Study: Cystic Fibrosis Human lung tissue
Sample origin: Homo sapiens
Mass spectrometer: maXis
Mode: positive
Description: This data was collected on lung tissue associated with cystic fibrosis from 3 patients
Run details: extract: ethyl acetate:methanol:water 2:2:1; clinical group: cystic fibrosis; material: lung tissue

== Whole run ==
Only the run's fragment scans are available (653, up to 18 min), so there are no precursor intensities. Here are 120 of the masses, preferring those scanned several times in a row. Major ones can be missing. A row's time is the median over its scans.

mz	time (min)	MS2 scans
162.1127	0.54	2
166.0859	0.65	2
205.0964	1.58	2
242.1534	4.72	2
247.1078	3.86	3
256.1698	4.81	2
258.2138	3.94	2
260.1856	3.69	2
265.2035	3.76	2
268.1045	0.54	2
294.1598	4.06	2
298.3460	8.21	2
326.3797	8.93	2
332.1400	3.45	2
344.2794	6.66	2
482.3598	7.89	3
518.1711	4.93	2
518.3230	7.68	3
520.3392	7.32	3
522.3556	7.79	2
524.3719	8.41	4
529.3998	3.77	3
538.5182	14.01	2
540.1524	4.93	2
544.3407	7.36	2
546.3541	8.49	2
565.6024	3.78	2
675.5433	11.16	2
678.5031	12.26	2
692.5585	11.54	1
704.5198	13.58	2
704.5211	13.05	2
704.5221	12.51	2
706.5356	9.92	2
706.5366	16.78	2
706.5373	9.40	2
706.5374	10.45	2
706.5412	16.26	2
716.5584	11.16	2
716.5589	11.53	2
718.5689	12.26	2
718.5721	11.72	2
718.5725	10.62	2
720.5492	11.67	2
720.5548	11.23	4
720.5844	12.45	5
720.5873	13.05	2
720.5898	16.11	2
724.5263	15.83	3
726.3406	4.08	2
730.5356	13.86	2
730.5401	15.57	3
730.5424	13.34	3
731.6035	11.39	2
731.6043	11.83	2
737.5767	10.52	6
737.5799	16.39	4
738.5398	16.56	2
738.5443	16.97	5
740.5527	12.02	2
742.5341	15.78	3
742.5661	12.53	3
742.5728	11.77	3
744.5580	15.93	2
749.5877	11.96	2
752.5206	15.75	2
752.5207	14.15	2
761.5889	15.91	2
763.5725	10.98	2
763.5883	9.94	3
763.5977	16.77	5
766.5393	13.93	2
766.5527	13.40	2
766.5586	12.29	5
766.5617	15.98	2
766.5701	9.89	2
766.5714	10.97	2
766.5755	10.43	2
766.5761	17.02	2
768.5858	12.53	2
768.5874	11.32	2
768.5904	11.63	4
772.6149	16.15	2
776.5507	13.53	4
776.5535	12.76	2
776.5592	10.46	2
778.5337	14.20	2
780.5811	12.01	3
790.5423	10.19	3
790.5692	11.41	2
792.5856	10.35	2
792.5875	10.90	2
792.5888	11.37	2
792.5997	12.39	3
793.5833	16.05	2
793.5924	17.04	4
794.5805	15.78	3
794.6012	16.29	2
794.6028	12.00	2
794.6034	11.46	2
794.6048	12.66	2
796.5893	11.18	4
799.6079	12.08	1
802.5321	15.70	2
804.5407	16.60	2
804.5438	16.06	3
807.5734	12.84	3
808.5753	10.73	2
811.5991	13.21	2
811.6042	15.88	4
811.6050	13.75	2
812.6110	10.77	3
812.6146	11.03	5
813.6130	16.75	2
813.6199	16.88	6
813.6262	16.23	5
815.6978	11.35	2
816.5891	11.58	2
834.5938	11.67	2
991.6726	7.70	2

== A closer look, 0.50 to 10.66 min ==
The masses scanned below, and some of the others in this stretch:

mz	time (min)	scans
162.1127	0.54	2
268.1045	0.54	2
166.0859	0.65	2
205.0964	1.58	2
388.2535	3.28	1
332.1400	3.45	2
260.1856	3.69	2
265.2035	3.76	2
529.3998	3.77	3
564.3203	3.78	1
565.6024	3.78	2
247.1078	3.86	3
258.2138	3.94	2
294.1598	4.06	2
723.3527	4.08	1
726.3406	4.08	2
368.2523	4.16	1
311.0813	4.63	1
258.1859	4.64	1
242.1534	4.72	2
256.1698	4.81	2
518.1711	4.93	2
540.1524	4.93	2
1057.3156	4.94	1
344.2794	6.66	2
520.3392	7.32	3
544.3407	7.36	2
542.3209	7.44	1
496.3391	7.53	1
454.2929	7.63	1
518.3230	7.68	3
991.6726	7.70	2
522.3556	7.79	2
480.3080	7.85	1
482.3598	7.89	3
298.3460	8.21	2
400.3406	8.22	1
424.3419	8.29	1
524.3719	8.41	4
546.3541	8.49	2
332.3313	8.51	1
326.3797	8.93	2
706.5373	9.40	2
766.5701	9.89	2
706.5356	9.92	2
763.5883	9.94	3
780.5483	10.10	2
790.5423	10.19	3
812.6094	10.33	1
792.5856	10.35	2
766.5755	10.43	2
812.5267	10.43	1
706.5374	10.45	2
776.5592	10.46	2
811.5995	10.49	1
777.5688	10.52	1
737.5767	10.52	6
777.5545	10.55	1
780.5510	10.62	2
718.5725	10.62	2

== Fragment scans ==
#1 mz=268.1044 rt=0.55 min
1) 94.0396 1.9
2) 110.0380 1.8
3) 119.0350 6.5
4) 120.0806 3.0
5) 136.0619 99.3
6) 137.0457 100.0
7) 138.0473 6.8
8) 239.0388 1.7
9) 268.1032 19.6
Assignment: [M+H]+ of C10H13N5O4, probably Adenosine, Nc1ncnc2c1ncn2C1OC(CO)C(O)C1O. Confidence 0.81.
Fragment ions:
- m/z 136.0619 C5H6N5+ protonated adenine
- m/z 137.0457 C5H5N4O+ (loss of C5H9NO3)
- m/z 268.1032 C10H14N5O4+ (precursor)
Possible structures for C10H13N5O4 [M+H]+ (probability):
- Adenosine, Nc1ncnc2c1ncn2C1OC(CO)C(O)C1O: 0.81
- something else: 0.19

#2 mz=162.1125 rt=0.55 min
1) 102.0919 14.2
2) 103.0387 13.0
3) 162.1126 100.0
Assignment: Composition C7H16NO3+; not identified further. Confidence 1.00.
Fragment ions:
- m/z 102.0919 C5H12NO+ (loss of C2H4O2)
- m/z 103.0387 C4H7O3+ (loss of C3H9N)
- m/z 162.1126 C7H16NO3+ (precursor)

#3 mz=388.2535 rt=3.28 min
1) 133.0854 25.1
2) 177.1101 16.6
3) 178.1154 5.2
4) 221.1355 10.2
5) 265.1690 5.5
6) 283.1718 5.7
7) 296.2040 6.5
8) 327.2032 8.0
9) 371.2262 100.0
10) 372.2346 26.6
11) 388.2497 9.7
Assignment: [M+NH4]+ of C16H34O9, probably Octaethylene glycol, OCCOCCOCCOCCOCCOCCOCCOCCO. Confidence 0.89.
Fragment ions:
- m/z 133.0854 C6H13O3+ (*CCOCCOCCO)
- m/z 296.2040 C13H30NO6+ (loss of C3H8O3)
- m/z 327.2032 C14H31O8+ (*OCCOCCOCCOCCOCCOCCOCCO)
- m/z 371.2262 C16H35O9+ (loss of NH3)
- m/z 388.2497 C16H38NO9+ (precursor)
Possible structures for C16H34O9 [M+NH4]+ (probability):
- Octaethylene glycol, OCCOCCOCCOCCOCCOCCOCCOCCO: 0.89
- something else: 0.11

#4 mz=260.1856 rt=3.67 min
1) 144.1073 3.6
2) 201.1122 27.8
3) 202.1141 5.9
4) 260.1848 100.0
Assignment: Ion formula probably C13H26NO4+. This scan alone may not settle the call. Confidence 0.82.
Fragment ions:
- m/z 201.1122 C10H17O4+ (loss of C3H9N)
- m/z 260.1848 C13H26NO4+ (precursor)

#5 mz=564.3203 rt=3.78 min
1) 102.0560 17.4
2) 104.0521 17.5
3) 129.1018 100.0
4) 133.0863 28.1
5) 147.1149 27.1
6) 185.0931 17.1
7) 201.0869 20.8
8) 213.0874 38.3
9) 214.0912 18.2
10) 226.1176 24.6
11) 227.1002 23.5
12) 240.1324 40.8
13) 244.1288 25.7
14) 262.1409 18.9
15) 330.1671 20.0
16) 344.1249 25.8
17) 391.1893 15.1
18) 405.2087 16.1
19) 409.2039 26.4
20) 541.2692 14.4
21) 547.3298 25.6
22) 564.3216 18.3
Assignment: Small ions: 102.0560 C4H8NO2+.

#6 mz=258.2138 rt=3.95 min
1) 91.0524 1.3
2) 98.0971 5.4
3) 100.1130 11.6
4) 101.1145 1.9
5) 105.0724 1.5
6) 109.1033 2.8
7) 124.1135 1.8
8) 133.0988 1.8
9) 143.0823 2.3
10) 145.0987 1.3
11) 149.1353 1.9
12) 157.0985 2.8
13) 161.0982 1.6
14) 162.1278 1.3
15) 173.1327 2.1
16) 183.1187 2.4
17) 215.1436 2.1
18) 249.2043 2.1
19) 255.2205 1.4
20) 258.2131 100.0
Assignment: Unknown.

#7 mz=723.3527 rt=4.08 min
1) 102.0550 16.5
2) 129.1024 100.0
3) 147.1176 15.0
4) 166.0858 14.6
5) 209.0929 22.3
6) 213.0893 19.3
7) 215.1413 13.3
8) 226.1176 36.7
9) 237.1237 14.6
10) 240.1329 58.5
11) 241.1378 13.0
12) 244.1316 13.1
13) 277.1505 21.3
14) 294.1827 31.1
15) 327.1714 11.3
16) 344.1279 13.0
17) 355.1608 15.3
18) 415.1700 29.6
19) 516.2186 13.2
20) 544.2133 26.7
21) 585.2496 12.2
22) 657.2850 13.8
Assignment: Small ions: 147.1176 C11H15+, 102.0550 C4H8NO2+.

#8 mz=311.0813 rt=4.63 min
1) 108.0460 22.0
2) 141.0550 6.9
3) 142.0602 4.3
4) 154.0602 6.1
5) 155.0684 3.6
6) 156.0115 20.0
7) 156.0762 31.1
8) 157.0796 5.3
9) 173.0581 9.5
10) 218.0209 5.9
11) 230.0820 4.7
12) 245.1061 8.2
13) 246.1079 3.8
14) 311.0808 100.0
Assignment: [M+H]+ of C12H14N4O4S, probably Sulfadimethoxine, COc1cc(NS(=O)(=O)c2ccc(N)cc2)nc(OC)n1. Confidence 0.77.
Fragment ions:
- m/z 141.0550 C7H9O3+ (loss of C5H6N4OS)
- m/z 142.0602 C5H8N3O2+ (loss of C7H7NO2S)
- m/z 154.0602 C6H8N3O2+ (*Nc1cc(OC)nc(OC)n1)
- m/z 156.0115 C6H6NO2S+ (*S(=O)(=O)c1ccc(N)cc1)
- m/z 156.0762 C6H10N3O2+ (*Nc1cc(OC)nc(OC)n1)
- m/z 311.0808 C12H15N4O4S+ (precursor)
Possible structures for C12H14N4O4S [M+H]+ (probability):
- Sulfadimethoxine, COc1cc(NS(=O)(=O)c2ccc(N)cc2)nc(OC)n1: 0.77
- sulphamoprine, COc1cc(OC)nc(NS(=O)(=O)c2ccc(N)cc2)n1: 0.09
- Sulfadoxine, COc1ncnc(NS(=O)(=O)c2ccc(N)cc2)c1OC: 0.05
- something else: 0.09

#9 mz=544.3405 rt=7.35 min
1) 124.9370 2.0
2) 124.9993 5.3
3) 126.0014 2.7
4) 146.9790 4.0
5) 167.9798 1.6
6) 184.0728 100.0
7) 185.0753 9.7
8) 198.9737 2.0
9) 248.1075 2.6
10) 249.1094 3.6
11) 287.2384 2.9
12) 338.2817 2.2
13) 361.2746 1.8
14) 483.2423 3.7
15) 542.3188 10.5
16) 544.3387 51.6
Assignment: Tentatively the lipid LPC 20:4 (C28H50NO7P, [M+H]+). Confidence 0.51.

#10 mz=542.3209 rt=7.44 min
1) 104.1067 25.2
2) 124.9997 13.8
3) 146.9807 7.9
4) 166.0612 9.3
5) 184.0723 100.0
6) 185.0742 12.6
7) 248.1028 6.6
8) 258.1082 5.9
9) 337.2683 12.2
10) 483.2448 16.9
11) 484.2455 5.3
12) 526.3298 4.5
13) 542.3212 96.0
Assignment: Ion formula probably C26H50NNaO7P+. Confidence 0.87.
Fragment ions:
- m/z 104.1067 C5H14NO+
- m/z 146.9807 C2H5NaO4P+
- m/z 483.2448 C23H41NaO7P+ (loss of C3H9N)
- m/z 542.3212 C26H50NNaO7P+ (precursor)

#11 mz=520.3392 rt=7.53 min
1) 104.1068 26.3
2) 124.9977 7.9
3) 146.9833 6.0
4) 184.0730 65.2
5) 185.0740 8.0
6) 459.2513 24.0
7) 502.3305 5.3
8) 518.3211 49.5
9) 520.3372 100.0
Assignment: Ion C26H51NO7P+, likely [M+H]+ of C26H50NO7P; structure open. Confidence 0.81.
Fragment ions:
- m/z 104.1068 C5H14NO+
- m/z 146.9833 C4H4O4P+
- m/z 502.3305 C26H49NO6P+ (loss of H2O)
- m/z 520.3372 C26H51NO7P+ (precursor)

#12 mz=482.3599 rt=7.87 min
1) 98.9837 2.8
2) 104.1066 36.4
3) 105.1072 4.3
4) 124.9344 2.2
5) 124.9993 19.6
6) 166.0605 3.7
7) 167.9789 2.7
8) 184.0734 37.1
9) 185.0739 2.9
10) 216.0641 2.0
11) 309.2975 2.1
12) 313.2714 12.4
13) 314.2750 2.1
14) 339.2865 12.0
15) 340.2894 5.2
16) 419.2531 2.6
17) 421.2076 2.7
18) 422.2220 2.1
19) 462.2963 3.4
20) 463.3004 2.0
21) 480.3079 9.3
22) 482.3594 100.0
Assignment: Probably LPC O-16:0, C24H52NO6P, as [M+H]+. Confidence 0.72.
Fragment ions:
- m/z 98.9837 H4O4P+
- m/z 104.1066 C5H14NO+
- m/z 313.2714 C19H37O3+
- m/z 339.2865 C21H39O3+
- m/z 482.3594 C24H53NO6P+ (precursor)

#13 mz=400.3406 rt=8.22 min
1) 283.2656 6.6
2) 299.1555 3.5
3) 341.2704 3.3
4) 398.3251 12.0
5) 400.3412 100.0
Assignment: Ion formula probably C23H46NO4+. This scan alone may not settle the call.

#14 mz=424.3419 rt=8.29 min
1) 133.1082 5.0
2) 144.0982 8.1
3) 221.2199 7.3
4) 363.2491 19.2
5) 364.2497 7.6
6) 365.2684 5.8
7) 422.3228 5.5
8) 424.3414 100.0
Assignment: Ion formula probably C25H46NO4+. This scan alone may not settle the call.

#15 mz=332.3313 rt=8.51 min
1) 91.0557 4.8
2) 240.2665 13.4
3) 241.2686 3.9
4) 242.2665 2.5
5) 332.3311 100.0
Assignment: Benzyl-dimethyl-tetradecylammonium, CCCCCCCCCCCCCC[N+](C)(C)Cc1ccccc1 or a close isomer (C23H42N, [M]+). This scan alone may not settle the call. Confidence 0.90.
Fragment ions:
- m/z 240.2665 C16H34N+ (loss of C7H8)
- m/z 332.3311 C23H42N+ (precursor)

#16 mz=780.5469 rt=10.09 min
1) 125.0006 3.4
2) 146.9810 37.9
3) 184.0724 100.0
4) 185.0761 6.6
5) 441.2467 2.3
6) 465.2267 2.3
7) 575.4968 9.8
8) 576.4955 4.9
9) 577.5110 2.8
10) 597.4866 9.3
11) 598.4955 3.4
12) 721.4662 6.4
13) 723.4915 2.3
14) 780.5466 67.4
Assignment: Ion formula probably C42H80NNaO8P+. Confidence 0.62.
Fragment ions:
- m/z 146.9810 C2H5NaO4P+
- m/z 780.5466 C42H80NNaO8P+ (precursor)

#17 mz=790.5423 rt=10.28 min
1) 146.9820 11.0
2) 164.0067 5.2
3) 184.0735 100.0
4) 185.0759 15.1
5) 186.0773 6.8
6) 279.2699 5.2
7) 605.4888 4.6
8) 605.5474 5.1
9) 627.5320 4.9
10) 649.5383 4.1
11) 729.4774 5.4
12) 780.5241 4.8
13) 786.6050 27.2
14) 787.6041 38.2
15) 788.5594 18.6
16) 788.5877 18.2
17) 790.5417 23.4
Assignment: Ion formula probably C45H77NO8P+.

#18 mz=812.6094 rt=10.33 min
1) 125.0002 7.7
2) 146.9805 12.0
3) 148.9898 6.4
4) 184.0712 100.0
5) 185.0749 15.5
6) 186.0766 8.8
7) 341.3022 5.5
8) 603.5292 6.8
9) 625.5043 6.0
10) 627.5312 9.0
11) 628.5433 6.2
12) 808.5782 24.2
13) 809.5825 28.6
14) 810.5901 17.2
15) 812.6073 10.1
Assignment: Ion formula probably C46H85NO8P+. What was isolated is the M+2 isotope of that ion.

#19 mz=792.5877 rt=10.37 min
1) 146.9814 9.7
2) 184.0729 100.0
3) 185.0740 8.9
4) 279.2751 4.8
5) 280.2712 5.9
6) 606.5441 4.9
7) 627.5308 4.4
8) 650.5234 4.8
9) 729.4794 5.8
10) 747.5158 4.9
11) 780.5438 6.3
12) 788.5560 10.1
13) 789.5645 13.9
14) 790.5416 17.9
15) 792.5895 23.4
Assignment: Probably PC O-38:6, C46H82NO7P, as [M+H]+. Confidence 0.82.
Fragment ions:
- m/z 606.5441 C38H72NO4+ (loss of C8H11O3P)
- m/z 650.5234 C39H73NO4P+ (loss of C7H10O3)
- m/z 792.5895 C46H83NO7P+ (precursor)

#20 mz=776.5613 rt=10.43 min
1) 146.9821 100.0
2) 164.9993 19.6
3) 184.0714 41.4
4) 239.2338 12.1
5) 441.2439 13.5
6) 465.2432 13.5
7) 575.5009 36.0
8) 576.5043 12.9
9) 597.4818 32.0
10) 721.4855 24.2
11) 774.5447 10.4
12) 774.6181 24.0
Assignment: Ion formula probably C45H79NO7P+. Some main peaks are unassigned, so the spectrum may be mixed.

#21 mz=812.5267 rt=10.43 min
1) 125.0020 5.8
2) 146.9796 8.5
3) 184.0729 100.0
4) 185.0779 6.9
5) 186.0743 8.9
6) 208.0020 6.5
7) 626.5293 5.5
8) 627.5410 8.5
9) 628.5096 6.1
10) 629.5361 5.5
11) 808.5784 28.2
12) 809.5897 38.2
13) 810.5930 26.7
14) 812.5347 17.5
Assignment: Ion formula probably C45H76NNaO8P+. Another ion of the same compound would help confirm this. Confidence 0.54.
Fragment ions:
- m/z 186.0743 C6H13NNaO4+

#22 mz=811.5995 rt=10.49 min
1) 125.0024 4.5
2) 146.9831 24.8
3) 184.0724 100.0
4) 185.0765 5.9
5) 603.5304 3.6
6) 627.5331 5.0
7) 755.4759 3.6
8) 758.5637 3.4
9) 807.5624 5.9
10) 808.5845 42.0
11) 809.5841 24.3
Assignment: Tentatively the lipid PC 38:4 (C46H84NO8P, [M+H]+). What was isolated is the M+1 isotope of that ion. Confidence 0.69.

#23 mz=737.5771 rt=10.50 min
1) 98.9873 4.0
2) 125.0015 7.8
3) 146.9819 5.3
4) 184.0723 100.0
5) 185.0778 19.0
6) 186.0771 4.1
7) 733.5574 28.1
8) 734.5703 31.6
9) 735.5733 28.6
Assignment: Ion formula probably C39H82N2O8P+. Another ion of the same compound would help confirm this.

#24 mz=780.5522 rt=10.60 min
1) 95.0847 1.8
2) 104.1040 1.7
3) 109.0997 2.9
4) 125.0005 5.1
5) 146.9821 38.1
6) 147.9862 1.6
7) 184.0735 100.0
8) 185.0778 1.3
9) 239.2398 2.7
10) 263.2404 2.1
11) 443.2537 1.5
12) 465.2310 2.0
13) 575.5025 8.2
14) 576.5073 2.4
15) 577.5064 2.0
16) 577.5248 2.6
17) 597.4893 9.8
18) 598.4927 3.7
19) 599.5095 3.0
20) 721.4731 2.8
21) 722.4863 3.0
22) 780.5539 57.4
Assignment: Ion formula probably C42H80NNaO8P+. Confidence 0.62.
Fragment ions:
- m/z 146.9821 C2H5NaO4P+
- m/z 780.5539 C42H80NNaO8P+ (precursor)

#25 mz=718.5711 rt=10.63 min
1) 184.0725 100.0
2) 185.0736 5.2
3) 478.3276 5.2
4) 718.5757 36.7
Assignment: Probably PC O-32:1, C40H80NO7P, as [M+H]+. Confidence 0.82.
Fragment ions:
- m/z 478.3276 C24H49NO6P+
- m/z 718.5757 C40H81NO7P+ (precursor)

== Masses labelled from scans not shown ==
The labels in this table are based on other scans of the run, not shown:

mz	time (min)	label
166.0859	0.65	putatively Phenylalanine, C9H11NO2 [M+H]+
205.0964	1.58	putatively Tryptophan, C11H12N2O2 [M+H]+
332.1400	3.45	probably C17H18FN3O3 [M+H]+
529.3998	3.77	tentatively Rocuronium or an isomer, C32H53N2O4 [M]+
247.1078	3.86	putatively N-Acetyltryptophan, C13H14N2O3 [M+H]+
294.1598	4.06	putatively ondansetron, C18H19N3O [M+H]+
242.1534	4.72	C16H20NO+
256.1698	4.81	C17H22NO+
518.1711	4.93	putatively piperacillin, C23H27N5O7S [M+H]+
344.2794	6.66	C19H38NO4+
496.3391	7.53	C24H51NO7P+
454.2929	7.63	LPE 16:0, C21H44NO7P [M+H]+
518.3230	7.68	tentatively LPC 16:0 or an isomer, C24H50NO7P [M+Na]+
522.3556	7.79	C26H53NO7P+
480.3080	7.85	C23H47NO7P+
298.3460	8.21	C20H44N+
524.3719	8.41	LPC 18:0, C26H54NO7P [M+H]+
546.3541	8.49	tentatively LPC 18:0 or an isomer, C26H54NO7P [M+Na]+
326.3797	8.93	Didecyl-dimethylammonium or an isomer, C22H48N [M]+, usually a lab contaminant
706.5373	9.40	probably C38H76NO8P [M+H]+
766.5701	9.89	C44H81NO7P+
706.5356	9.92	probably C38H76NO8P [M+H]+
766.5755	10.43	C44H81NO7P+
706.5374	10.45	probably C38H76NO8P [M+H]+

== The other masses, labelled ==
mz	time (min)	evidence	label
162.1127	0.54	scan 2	C7H16NO3+
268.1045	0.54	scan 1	likely Adenosine, C10H13N5O4 [M+H]+
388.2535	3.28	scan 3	likely Octaethylene glycol, C16H34O9 [M+NH4]+, usually a lab contaminant
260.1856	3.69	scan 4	tentatively C13H26NO4+
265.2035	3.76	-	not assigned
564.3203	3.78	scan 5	not assigned
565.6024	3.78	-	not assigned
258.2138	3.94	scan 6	not assigned
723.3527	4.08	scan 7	not assigned
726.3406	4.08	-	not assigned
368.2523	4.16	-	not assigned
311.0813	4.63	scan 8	likely Sulfadimethoxine, C12H14N4O4S [M+H]+, often an added standard
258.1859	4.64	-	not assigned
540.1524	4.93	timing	probably [M+Na]+ of the molecule that gives 518.1711 (putatively piperacillin)
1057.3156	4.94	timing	probably [2M+Na]+ of the molecule that gives 518.1711 (putatively piperacillin)
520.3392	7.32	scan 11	probably C26H50NO7P [M+H]+
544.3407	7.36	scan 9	tentatively LPC 20:4, C28H50NO7P [M+H]+
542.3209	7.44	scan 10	tentatively C26H50NNaO7P+
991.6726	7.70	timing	probably [2M+H]+ of the molecule that gives 518.3230 (tentatively LPC 16:0 or an isomer)
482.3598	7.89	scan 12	likely LPC O-16:0, C24H52NO6P [M+H]+
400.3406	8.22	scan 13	tentatively C23H46NO4+
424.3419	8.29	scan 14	tentatively C25H46NO4+
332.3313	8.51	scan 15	likely Benzyl-dimethyl-tetradecylammonium or an isomer, C23H42N [M]+, usually a lab contaminant
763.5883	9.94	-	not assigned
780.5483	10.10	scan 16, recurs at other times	tentatively C42H80NNaO8P+ (perhaps background, or a peak's tail)
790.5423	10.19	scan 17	tentatively C45H77NO8P+
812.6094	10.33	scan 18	perhaps an isotope peak of C46H85NO8P+
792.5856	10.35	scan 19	likely PC O-38:6, C46H82NO7P [M+H]+
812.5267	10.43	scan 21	tentatively C45H76NNaO8P+
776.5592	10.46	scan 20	tentatively C45H79NO7P+ (the spectrum may be mixed)
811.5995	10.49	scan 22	perhaps an isotope peak of C46H85NO8P+
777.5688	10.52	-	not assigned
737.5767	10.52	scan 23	tentatively C39H82N2O8P+
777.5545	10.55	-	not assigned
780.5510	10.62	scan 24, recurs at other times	tentatively C42H80NNaO8P+ (perhaps background, or a peak's tail)
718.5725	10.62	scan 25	likely PC O-32:1, C40H80NO7P [M+H]+

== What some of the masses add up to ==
- At 4.93 min, 3 masses probably come from one molecule, putatively piperacillin (C23H27N5O7S): 518.1711 [M+H]+, 540.1524 [M+Na]+ and 1057.3156 [2M+Na]+.
- At 7.68 min, 2 masses probably come from one molecule, tentatively LPC 16:0 or an isomer (C24H50NO7P): 518.3230 [M+Na]+ and 991.6726 [2M+H]+.